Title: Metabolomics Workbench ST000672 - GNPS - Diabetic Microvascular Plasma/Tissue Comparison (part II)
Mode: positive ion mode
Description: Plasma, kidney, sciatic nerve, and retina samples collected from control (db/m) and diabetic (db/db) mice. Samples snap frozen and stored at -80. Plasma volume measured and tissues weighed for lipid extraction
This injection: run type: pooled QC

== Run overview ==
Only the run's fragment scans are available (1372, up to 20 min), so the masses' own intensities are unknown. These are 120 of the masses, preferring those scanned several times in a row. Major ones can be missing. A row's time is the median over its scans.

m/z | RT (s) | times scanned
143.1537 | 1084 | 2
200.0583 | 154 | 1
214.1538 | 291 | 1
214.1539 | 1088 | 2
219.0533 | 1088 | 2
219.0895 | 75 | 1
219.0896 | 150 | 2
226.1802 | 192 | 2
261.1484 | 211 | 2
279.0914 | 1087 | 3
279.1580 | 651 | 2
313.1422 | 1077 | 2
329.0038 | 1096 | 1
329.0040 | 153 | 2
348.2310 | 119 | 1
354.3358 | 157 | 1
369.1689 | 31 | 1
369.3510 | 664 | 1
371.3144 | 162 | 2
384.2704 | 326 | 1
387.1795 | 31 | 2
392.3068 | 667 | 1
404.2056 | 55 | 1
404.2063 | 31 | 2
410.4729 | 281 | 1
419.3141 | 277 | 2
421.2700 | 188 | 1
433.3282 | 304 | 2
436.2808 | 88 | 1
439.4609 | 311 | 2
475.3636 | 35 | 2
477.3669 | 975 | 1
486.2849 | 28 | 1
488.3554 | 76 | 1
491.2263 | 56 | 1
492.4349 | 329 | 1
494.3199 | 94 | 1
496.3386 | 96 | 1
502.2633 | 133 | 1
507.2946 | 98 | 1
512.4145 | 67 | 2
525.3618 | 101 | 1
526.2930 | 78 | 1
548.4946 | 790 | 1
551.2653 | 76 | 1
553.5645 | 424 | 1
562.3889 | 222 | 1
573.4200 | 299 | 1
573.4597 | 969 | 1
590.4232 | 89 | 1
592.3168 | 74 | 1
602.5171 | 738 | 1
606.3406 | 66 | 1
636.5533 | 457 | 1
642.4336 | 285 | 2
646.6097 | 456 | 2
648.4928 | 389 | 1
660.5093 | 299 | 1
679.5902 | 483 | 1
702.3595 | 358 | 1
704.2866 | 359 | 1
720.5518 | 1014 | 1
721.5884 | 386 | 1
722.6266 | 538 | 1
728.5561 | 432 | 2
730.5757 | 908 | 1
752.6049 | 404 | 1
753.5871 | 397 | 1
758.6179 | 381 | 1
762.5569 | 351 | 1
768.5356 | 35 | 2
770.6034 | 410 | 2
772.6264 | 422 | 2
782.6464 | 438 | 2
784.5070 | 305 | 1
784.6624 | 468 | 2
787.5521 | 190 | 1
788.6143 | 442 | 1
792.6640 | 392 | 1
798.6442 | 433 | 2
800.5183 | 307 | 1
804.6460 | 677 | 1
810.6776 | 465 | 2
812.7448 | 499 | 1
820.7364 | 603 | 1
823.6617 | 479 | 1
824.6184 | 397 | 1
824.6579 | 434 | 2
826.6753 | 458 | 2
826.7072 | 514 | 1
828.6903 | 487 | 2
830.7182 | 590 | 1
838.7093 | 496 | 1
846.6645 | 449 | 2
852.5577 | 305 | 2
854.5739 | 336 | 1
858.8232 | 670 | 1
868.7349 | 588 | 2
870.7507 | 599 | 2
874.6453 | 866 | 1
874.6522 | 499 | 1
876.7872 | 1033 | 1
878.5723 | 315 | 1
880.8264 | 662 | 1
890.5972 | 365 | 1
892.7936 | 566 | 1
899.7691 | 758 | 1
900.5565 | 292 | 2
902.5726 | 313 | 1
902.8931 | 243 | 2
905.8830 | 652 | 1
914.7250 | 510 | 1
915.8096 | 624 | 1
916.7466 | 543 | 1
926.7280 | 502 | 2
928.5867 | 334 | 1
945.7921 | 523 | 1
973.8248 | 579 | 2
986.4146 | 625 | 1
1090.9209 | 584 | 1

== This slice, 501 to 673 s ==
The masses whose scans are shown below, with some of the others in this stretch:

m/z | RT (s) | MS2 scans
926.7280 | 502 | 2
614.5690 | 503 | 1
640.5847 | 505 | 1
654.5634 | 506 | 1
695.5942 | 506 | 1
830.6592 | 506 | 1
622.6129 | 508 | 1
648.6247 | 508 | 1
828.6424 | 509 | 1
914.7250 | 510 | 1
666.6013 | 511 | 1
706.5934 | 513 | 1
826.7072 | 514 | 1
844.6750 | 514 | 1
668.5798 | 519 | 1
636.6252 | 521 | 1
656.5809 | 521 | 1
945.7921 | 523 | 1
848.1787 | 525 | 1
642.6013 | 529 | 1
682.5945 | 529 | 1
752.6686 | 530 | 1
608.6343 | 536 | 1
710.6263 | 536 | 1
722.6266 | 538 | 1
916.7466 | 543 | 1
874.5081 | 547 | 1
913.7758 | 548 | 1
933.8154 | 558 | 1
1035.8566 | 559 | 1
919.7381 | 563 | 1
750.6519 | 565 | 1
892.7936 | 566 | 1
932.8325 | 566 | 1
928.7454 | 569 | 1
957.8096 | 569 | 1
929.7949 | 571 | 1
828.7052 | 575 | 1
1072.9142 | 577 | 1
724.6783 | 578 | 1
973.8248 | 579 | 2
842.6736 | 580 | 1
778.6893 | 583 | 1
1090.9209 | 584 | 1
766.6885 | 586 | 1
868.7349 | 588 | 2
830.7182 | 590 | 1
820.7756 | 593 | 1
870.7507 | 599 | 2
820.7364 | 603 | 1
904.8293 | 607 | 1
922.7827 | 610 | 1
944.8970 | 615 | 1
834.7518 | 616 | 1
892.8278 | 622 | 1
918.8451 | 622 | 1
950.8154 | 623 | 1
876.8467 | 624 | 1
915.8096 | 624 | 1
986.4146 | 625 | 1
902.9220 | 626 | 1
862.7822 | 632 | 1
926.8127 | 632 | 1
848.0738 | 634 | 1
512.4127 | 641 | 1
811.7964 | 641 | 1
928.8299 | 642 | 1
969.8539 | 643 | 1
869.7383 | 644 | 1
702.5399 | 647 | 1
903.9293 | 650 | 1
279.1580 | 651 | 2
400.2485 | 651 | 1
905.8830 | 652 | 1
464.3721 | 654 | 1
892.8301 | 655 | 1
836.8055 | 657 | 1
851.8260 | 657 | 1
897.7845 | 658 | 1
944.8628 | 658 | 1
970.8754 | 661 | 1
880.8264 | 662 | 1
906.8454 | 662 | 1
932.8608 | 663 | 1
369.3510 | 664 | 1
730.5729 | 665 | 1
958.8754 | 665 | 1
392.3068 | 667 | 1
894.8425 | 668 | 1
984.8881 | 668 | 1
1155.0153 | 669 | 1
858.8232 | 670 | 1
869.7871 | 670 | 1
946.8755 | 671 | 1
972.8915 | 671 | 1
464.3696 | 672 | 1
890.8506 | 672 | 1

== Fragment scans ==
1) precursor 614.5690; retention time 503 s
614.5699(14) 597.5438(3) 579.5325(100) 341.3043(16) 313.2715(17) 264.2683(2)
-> Best ion formula, uncertain: C37H76NO5+.
Peak formulas, by exact mass: 614.5699 = C37H76NO5+ precursor; 579.5325 = C37H71O4+; 341.3043 = C21H41O3+

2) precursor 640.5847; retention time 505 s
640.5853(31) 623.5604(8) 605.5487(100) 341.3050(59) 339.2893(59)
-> [M+NH4]+ of DG 18:0_18:1, C39H74O5 (rule-based lipid annotation).
Peak formulas, by exact mass: 640.5853 = C39H78NO5+ precursor; 623.5604 = C39H75O5+; 605.5487 = C39H73O4+; 341.3050 = C21H41O3+; 339.2893 = C21H39O3+

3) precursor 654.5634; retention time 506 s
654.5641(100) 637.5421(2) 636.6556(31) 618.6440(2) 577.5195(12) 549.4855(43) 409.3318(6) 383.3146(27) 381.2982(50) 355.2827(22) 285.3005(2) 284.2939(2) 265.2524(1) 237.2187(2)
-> C39H76NO6+; most likely C39H72O6 as [M+NH4]+. No structure assigned. Class: Glycerolipids.
Peak formulas, by exact mass: 654.5641 = C39H76NO6+ precursor; 577.5195 = C37H69O4+; 549.4855 = C35H65O4+; 409.3318 = C25H45O4+; 383.3146 = C23H43O4+; 381.2982 = C23H41O4+; 355.2827 = C21H39O4+

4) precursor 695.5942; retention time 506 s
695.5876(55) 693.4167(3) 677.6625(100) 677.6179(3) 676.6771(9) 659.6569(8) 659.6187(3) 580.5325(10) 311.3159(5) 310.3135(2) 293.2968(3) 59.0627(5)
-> Likely inorganic or metal-containing ion.

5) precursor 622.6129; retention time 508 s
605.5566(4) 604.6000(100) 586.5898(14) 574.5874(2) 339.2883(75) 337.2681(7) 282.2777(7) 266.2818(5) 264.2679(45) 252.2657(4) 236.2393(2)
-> [M+H]+ of Cer 18:1;O2/22:0, C40H79NO3 (rule-based lipid annotation).
Peak formulas, by exact mass: 604.6000 = C40H78NO2+; 586.5898 = C40H76NO+; 339.2883 = C21H39O3+; 282.2777 = C18H36NO+; 264.2679 = C18H34N+

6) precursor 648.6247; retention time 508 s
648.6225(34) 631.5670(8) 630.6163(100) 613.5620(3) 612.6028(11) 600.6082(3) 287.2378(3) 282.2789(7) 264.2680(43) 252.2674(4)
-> Level 3: Cer 18:1;O2/24:1 | C42H81NO3 | [M+H]+.
Peak formulas, by exact mass: 648.6225 = C42H82NO3+ precursor; 630.6163 = C42H80NO2+; 282.2789 = C18H36NO+; 264.2680 = C18H34N+; 252.2674 = C17H34N+

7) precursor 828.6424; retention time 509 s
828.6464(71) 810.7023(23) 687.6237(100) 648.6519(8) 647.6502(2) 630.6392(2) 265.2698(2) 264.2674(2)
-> PE 42:2, C47H90NO8P, [M+H]+; phosphatidylethanolamine by its class-specific fragments. Only the total of carbons and double bonds is known.

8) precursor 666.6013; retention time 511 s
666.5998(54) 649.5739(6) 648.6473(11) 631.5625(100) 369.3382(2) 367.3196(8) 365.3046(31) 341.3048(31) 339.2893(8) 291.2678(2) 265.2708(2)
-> DG 18:0_20:2, C41H76O5, [M+NH4]+; diacylglycerol by its class-specific fragments. Double-bond positions are not determined.
Peak formulas, by exact mass: 666.5998 = C41H80NO5+ precursor; 649.5739 = C41H77O5+; 631.5625 = C41H75O4+; 367.3196 = C23H43O3+; 365.3046 = C23H41O3+; 341.3048 = C21H41O3+; 339.2893 = C21H39O3+

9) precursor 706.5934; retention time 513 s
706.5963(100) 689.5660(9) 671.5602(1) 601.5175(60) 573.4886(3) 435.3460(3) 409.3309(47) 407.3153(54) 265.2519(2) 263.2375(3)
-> Lipid: TG 40:3 (C43H76O6, [M+NH4]+).
Peak formulas, by exact mass: 706.5963 = C43H80NO6+ precursor; 601.5175 = C39H69O4+; 573.4886 = C37H65O4+; 435.3460 = C27H47O4+; 409.3309 = C25H45O4+; 407.3153 = C25H43O4+; 263.2375 = C18H31O+

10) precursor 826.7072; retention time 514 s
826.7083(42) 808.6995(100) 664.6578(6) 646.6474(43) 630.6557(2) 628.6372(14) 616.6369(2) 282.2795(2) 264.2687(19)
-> C49H96NO8+; most likely C49H95NO8 as [M+H]+. No structure assigned. Class: Sphingolipids.
Peak formulas, by exact mass: 826.7083 = C49H96NO8+ precursor; 808.6995 = C49H94NO7+; 664.6578 = C43H86NO3+; 646.6474 = C43H84NO2+; 628.6372 = C43H82NO+; 264.2687 = C18H34N+

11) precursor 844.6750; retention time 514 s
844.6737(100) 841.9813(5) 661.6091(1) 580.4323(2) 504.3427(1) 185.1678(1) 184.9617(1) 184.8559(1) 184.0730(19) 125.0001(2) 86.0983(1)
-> Level 3: PC 40:1 | C48H94NO8P | [M+H]+. Sum composition; the individual chains are not resolved.
Peak formulas, by exact mass: 844.6737 = C48H95NO8P+ precursor; 580.4323 = C30H63NO7P+; 184.0730 = C5H15NO4P+; 125.0001 = C2H6O4P+

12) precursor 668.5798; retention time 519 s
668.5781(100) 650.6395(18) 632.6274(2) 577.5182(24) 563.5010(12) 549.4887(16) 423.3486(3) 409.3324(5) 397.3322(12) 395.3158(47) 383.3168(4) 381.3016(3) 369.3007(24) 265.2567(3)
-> Best ion formula, uncertain: C40H78NO6+.
Peak formulas, by exact mass: 668.5781 = C40H78NO6+ precursor; 577.5182 = C37H69O4+; 563.5010 = C36H67O4+; 549.4887 = C35H65O4+; 423.3486 = C26H47O4+; 409.3324 = C25H45O4+; 397.3322 = C24H45O4+; 395.3158 = C24H43O4+; 383.3168 = C23H43O4+; 381.3016 = C23H41O4+; 369.3007 = C22H41O4+

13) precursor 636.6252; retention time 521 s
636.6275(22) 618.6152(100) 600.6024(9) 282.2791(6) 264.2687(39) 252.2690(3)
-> Level 3: Cer 18:1;O2/23:0 | C41H81NO3 | [M+H]+. Double-bond positions are not determined.
Peak formulas, by exact mass: 636.6275 = C41H82NO3+ precursor; 618.6152 = C41H80NO2+; 282.2791 = C18H36NO+; 264.2687 = C18H34N+

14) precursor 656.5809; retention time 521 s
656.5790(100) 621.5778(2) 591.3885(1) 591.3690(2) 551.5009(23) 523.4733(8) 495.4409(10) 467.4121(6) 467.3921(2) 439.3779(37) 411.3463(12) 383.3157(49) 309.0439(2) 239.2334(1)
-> [M+NH4]+ of TG 36:0, C39H74O6 (rule-based lipid annotation).
Peak formulas, by exact mass: 656.5790 = C39H78NO6+ precursor; 551.5009 = C35H67O4+; 523.4733 = C33H63O4+; 495.4409 = C31H59O4+; 467.4121 = C29H55O4+; 439.3779 = C27H51O4+; 411.3463 = C25H47O4+; 383.3157 = C23H43O4+

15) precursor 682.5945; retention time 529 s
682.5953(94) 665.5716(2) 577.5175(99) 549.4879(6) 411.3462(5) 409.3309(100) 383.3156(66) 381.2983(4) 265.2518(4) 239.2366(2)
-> Level 3: TG 38:1 | C41H76O6 | [M+NH4]+.
Peak formulas, by exact mass: 682.5953 = C41H80NO6+ precursor; 577.5175 = C37H69O4+; 549.4879 = C35H65O4+; 411.3462 = C25H47O4+; 409.3309 = C25H45O4+; 383.3156 = C23H43O4+; 265.2518 = C18H33O+

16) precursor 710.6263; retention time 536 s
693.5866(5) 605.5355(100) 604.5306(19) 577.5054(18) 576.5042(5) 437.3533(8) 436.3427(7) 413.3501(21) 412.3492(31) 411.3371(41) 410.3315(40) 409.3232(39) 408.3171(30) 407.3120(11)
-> Best ion formula, uncertain: C43H84NO6+.

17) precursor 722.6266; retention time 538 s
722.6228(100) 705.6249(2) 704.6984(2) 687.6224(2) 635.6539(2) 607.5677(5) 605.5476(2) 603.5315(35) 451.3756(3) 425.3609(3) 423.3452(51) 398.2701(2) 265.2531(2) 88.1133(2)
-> Formula: undetermined. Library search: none. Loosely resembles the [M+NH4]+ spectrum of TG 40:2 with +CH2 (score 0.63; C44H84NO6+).

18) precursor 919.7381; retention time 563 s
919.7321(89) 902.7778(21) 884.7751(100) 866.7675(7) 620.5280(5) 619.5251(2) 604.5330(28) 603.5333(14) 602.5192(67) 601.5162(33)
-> Best ion formula, uncertain: C57H100NaO7+. This ion alone may not settle the call.

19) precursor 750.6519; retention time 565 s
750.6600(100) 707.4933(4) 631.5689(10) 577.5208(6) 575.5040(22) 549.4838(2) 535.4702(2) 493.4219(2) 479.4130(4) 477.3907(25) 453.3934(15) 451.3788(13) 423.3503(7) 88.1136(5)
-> The ion is C46H88NO6+. Class: Glycerolipids.
Peak formulas, by exact mass: 750.6600 = C46H88NO6+ precursor; 577.5208 = C37H69O4+; 575.5040 = C37H67O4+; 535.4702 = C34H63O4+; 453.3934 = C28H53O4+; 451.3788 = C28H51O4+

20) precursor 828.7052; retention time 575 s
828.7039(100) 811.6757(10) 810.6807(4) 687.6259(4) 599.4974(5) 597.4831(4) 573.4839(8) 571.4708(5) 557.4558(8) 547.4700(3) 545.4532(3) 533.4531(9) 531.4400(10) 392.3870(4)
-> The ion is C52H94NO6+. This scan alone may not settle the call.

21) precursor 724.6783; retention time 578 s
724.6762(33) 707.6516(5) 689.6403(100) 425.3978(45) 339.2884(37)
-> The ion is C45H90NO5+.

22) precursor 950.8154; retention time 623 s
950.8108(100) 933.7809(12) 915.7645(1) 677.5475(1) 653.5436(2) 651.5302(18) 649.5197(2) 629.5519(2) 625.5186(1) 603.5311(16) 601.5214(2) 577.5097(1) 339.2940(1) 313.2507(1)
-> Formula only (level 4): ion C61H108NO6+; adduct uncertain.
Peak formulas, by exact mass: 950.8108 = C61H108NO6+ precursor; 677.5475 = C45H73O4+; 649.5197 = C43H69O4+; 629.5519 = C41H73O4+; 625.5186 = C41H69O4+; 601.5214 = C39H69O4+

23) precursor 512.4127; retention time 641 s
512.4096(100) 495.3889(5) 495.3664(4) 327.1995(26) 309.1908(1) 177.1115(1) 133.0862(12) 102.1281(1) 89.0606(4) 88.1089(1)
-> Neutral losses: NH3 to 495.3889. By mass alone: 133.0862 C6H13O3+, 102.1281 C6H16N+, 89.0606 C4H9O2+. Formula: undetermined. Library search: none.

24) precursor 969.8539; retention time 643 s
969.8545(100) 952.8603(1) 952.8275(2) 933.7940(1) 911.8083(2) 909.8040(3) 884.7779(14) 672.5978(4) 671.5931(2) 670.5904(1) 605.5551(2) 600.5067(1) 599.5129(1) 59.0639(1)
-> The ion is C61H113N2O6+. This ion alone may not settle the call.
Peak formulas, by exact mass: 969.8545 = C61H113N2O6+ precursor; 952.8275 = C61H110NO6+; 911.8083 = C59H107O6+; 909.8040 = C58H105N2O5+; 671.5931 = C39H79N2O6+; 670.5904 = C44H78O4+•; 605.5551 = C42H71NO+•; 599.5129 = C38H67N2O3+

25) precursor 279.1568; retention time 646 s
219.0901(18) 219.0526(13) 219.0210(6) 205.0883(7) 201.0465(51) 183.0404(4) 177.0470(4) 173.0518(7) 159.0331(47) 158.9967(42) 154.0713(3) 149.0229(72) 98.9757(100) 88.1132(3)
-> Likely calcium adduct ion: CaC10H27N2O4+.

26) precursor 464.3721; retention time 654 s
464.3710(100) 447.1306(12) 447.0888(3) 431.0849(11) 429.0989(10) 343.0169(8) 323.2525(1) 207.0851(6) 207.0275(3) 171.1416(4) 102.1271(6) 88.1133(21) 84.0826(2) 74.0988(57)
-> Best ion formula, uncertain: C28H50NO4+. This scan alone may not settle the call.

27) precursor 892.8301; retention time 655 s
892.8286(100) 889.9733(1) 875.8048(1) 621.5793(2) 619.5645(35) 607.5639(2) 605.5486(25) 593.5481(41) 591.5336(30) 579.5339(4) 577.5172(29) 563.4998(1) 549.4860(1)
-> Lipid: TG 53:1 (C56H106O6, [M+NH4]+).
Peak formulas, by exact mass: 892.8286 = C56H110NO6+ precursor; 621.5793 = C40H77O4+; 619.5645 = C40H75O4+; 605.5486 = C39H73O4+; 593.5481 = C38H73O4+; 591.5336 = C38H71O4+; 579.5339 = C37H71O4+; 577.5172 = C37H69O4+

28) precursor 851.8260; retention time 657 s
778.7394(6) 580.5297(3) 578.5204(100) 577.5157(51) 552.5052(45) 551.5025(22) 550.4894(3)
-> Best ion formula, uncertain: C54H108NO5+. The selected precursor is its M+1 isotope peak.

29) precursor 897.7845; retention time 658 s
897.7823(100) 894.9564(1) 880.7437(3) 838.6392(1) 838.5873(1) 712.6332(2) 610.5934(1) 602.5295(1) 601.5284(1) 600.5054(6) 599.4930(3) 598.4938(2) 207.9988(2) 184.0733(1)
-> Comes out with scan 27, and together they fit one molecule, C56H106O6, as [M+NH4]+ there and [M+Na]+ here. So this ion is probably C56H106NaO6+.

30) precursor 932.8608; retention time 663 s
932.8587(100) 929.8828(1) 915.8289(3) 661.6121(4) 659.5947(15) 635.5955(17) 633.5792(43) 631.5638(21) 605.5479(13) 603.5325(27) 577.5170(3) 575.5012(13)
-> triacylglycerol; TG 56:2; C59H110O6; [M+NH4]+.
Peak formulas, by exact mass: 932.8587 = C59H114NO6+ precursor; 661.6121 = C43H81O4+; 659.5947 = C43H79O4+; 635.5955 = C41H79O4+; 633.5792 = C41H77O4+; 631.5638 = C41H75O4+; 605.5479 = C39H73O4+; 603.5325 = C39H71O4+; 577.5170 = C37H69O4+; 575.5012 = C37H67O4+

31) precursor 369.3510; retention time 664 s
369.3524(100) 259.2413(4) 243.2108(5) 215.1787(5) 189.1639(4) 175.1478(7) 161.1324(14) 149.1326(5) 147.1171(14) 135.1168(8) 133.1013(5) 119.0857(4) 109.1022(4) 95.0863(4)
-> The ion is C27H45+. Class: Steroids and steroid derivatives.
Peak formulas, by exact mass: 369.3524 = C27H45+ precursor; 259.2413 = C19H31+; 243.2108 = C18H27+; 215.1787 = C16H23+; 189.1639 = C14H21+; 175.1478 = C13H19+; 161.1324 = C12H17+; 149.1326 = C11H17+; 147.1171 = C11H15+; 135.1168 = C10H15+; 133.1013 = C10H13+; 119.0857 = C9H11+; 95.0863 = C7H11+

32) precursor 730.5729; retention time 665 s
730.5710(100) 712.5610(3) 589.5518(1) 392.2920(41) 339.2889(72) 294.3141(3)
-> The ion is C41H81NO7P+. Class: Glycerophospholipids.
Peak formulas, by exact mass: 730.5710 = C41H81NO7P+ precursor; 712.5610 = C41H79NO6P+; 392.2920 = C20H43NO4P+; 339.2889 = C21H39O3+; 294.3141 = C20H40N+

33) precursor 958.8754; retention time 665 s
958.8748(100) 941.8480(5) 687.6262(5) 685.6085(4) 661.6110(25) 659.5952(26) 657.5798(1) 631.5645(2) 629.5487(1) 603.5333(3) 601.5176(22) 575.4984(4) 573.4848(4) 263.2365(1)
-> Lipid: TG 58:3 (C61H112O6, [M+NH4]+). Sum composition; the individual chains are not resolved.
Peak formulas, by exact mass: 958.8748 = C61H116NO6+ precursor; 941.8480 = C61H113O6+; 687.6262 = C45H83O4+; 661.6110 = C43H81O4+; 659.5952 = C43H79O4+; 657.5798 = C43H77O4+; 631.5645 = C41H75O4+; 629.5487 = C41H73O4+; 603.5333 = C39H71O4+; 601.5176 = C39H69O4+; 573.4848 = C37H65O4+

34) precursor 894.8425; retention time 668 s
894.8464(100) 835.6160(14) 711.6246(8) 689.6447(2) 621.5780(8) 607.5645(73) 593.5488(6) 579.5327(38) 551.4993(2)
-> Lipid: TG 53:0 (C56H108O6, [M+NH4]+).
Peak formulas, by exact mass: 894.8464 = C56H112NO6+ precursor; 607.5645 = C39H75O4+; 593.5488 = C38H73O4+; 579.5327 = C37H71O4+

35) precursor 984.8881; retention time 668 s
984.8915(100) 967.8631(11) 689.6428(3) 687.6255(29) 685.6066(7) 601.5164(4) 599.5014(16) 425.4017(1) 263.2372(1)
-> [M+NH4]+ of TG 60:4, C63H114O6 (rule-based lipid annotation).
Peak formulas, by exact mass: 984.8915 = C63H118NO6+ precursor; 689.6428 = C45H85O4+; 687.6255 = C45H83O4+; 601.5164 = C39H69O4+; 599.5014 = C39H67O4+

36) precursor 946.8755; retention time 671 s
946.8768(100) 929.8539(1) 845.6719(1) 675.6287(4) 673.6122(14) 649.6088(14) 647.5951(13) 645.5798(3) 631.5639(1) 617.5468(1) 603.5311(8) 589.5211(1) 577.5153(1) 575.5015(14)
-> [M+NH4]+ of TG 57:2, C60H112O6 (rule-based lipid annotation).
Peak formulas, by exact mass: 946.8768 = C60H116NO6+ precursor; 929.8539 = C60H113O6+; 675.6287 = C44H83O4+; 673.6122 = C44H81O4+; 647.5951 = C42H79O4+; 645.5798 = C42H77O4+; 631.5639 = C41H75O4+; 589.5211 = C38H69O4+; 575.5015 = C37H67O4+

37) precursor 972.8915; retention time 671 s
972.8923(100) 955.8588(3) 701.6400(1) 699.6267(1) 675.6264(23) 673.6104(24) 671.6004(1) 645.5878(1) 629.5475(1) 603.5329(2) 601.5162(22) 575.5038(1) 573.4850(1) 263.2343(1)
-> Lipid: TG 59:3 (C62H114O6, [M+NH4]+).
Peak formulas, by exact mass: 972.8923 = C62H118NO6+ precursor; 675.6264 = C44H83O4+; 673.6104 = C44H81O4+; 603.5329 = C39H71O4+; 601.5162 = C39H69O4+

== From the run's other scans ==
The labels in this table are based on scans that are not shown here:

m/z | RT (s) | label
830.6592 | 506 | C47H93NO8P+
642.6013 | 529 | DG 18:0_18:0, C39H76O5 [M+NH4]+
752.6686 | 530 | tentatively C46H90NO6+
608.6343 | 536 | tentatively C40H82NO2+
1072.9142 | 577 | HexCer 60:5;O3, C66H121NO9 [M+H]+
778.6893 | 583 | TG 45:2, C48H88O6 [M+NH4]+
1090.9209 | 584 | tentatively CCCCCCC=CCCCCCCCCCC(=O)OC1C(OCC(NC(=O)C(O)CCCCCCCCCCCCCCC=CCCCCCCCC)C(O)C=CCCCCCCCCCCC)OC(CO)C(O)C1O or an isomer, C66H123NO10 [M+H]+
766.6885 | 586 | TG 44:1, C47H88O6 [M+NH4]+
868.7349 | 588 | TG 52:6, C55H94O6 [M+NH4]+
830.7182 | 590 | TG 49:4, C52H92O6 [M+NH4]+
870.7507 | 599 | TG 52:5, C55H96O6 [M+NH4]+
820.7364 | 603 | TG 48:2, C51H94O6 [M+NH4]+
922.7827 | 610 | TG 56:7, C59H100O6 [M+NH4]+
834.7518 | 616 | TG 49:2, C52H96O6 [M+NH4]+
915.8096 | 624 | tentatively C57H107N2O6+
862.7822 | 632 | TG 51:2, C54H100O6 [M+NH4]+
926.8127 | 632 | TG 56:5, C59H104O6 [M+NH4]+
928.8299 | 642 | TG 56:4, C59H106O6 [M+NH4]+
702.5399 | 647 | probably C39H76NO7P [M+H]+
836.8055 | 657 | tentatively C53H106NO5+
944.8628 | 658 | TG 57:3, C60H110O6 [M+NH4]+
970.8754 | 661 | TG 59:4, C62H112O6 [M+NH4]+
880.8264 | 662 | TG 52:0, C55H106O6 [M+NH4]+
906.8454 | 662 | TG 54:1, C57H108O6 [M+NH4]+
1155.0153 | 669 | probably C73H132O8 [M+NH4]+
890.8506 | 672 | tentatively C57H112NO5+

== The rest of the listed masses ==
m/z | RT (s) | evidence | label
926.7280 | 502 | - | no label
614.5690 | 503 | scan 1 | tentatively C37H76NO5+
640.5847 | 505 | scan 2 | DG 18:0_18:1, C39H74O5 [M+NH4]+
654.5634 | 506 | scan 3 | probably C39H72O6 [M+NH4]+
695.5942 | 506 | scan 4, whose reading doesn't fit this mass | no label
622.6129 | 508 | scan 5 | Cer 18:1;O2/22:0, C40H79NO3 [M+H]+
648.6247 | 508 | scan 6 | Cer 18:1;O2/24:1, C42H81NO3 [M+H]+
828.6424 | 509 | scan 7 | PE 42:2, C47H90NO8P [M+H]+
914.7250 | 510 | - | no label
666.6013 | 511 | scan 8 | DG 18:0_20:2, C41H76O5 [M+NH4]+
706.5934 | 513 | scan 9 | TG 40:3, C43H76O6 [M+NH4]+
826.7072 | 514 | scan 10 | probably C49H95NO8 [M+H]+
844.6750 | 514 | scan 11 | PC 40:1, C48H94NO8P [M+H]+
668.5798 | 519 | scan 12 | tentatively C40H78NO6+
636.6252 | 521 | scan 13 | Cer 18:1;O2/23:0, C41H81NO3 [M+H]+
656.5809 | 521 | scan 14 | TG 36:0, C39H74O6 [M+NH4]+
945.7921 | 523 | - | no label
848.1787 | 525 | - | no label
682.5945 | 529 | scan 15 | TG 38:1, C41H76O6 [M+NH4]+
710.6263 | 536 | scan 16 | tentatively C43H84NO6+
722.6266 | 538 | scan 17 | no label
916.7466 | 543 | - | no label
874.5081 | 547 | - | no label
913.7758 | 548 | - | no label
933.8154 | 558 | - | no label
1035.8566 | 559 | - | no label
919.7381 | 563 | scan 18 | tentatively C57H100NaO7+
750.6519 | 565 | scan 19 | C46H88NO6+
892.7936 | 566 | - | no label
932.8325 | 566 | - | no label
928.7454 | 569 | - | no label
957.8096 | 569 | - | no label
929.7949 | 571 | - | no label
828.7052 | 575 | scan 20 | probably C52H94NO6+
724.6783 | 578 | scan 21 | probably C45H90NO5+
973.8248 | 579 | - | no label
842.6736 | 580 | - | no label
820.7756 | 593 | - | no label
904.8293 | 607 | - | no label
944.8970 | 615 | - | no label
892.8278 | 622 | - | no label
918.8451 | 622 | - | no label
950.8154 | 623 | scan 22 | C61H108NO6+
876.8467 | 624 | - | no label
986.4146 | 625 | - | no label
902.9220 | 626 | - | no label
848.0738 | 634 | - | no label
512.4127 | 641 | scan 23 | no label
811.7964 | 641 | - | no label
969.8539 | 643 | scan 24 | probably C61H113N2O6+
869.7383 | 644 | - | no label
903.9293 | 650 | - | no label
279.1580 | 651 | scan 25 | probably a calcium adduct ion
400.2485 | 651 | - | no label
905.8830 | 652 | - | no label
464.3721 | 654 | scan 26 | tentatively C28H50NO4+
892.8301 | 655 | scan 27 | TG 53:1, C56H106O6 [M+NH4]+
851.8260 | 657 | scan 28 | perhaps an isotope peak of C54H108NO5+
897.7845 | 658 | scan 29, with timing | probably [M+Na]+ of the molecule that gives 892.8301 (TG 53:1)
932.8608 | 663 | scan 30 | TG 56:2, C59H110O6 [M+NH4]+
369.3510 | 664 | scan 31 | C27H45+
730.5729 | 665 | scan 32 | C41H81NO7P+
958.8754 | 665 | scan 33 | TG 58:3, C61H112O6 [M+NH4]+
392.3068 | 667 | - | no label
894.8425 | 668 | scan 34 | TG 53:0, C56H108O6 [M+NH4]+
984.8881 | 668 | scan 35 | TG 60:4, C63H114O6 [M+NH4]+
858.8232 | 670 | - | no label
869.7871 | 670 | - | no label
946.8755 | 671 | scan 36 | TG 57:2, C60H112O6 [M+NH4]+
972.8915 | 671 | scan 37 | TG 59:3, C62H114O6 [M+NH4]+
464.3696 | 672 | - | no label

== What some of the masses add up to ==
- At 655 s, 2 masses probably come from one molecule, TG 53:1 (C56H106O6): 892.8301 [M+NH4]+ and 897.7845 [M+Na]+.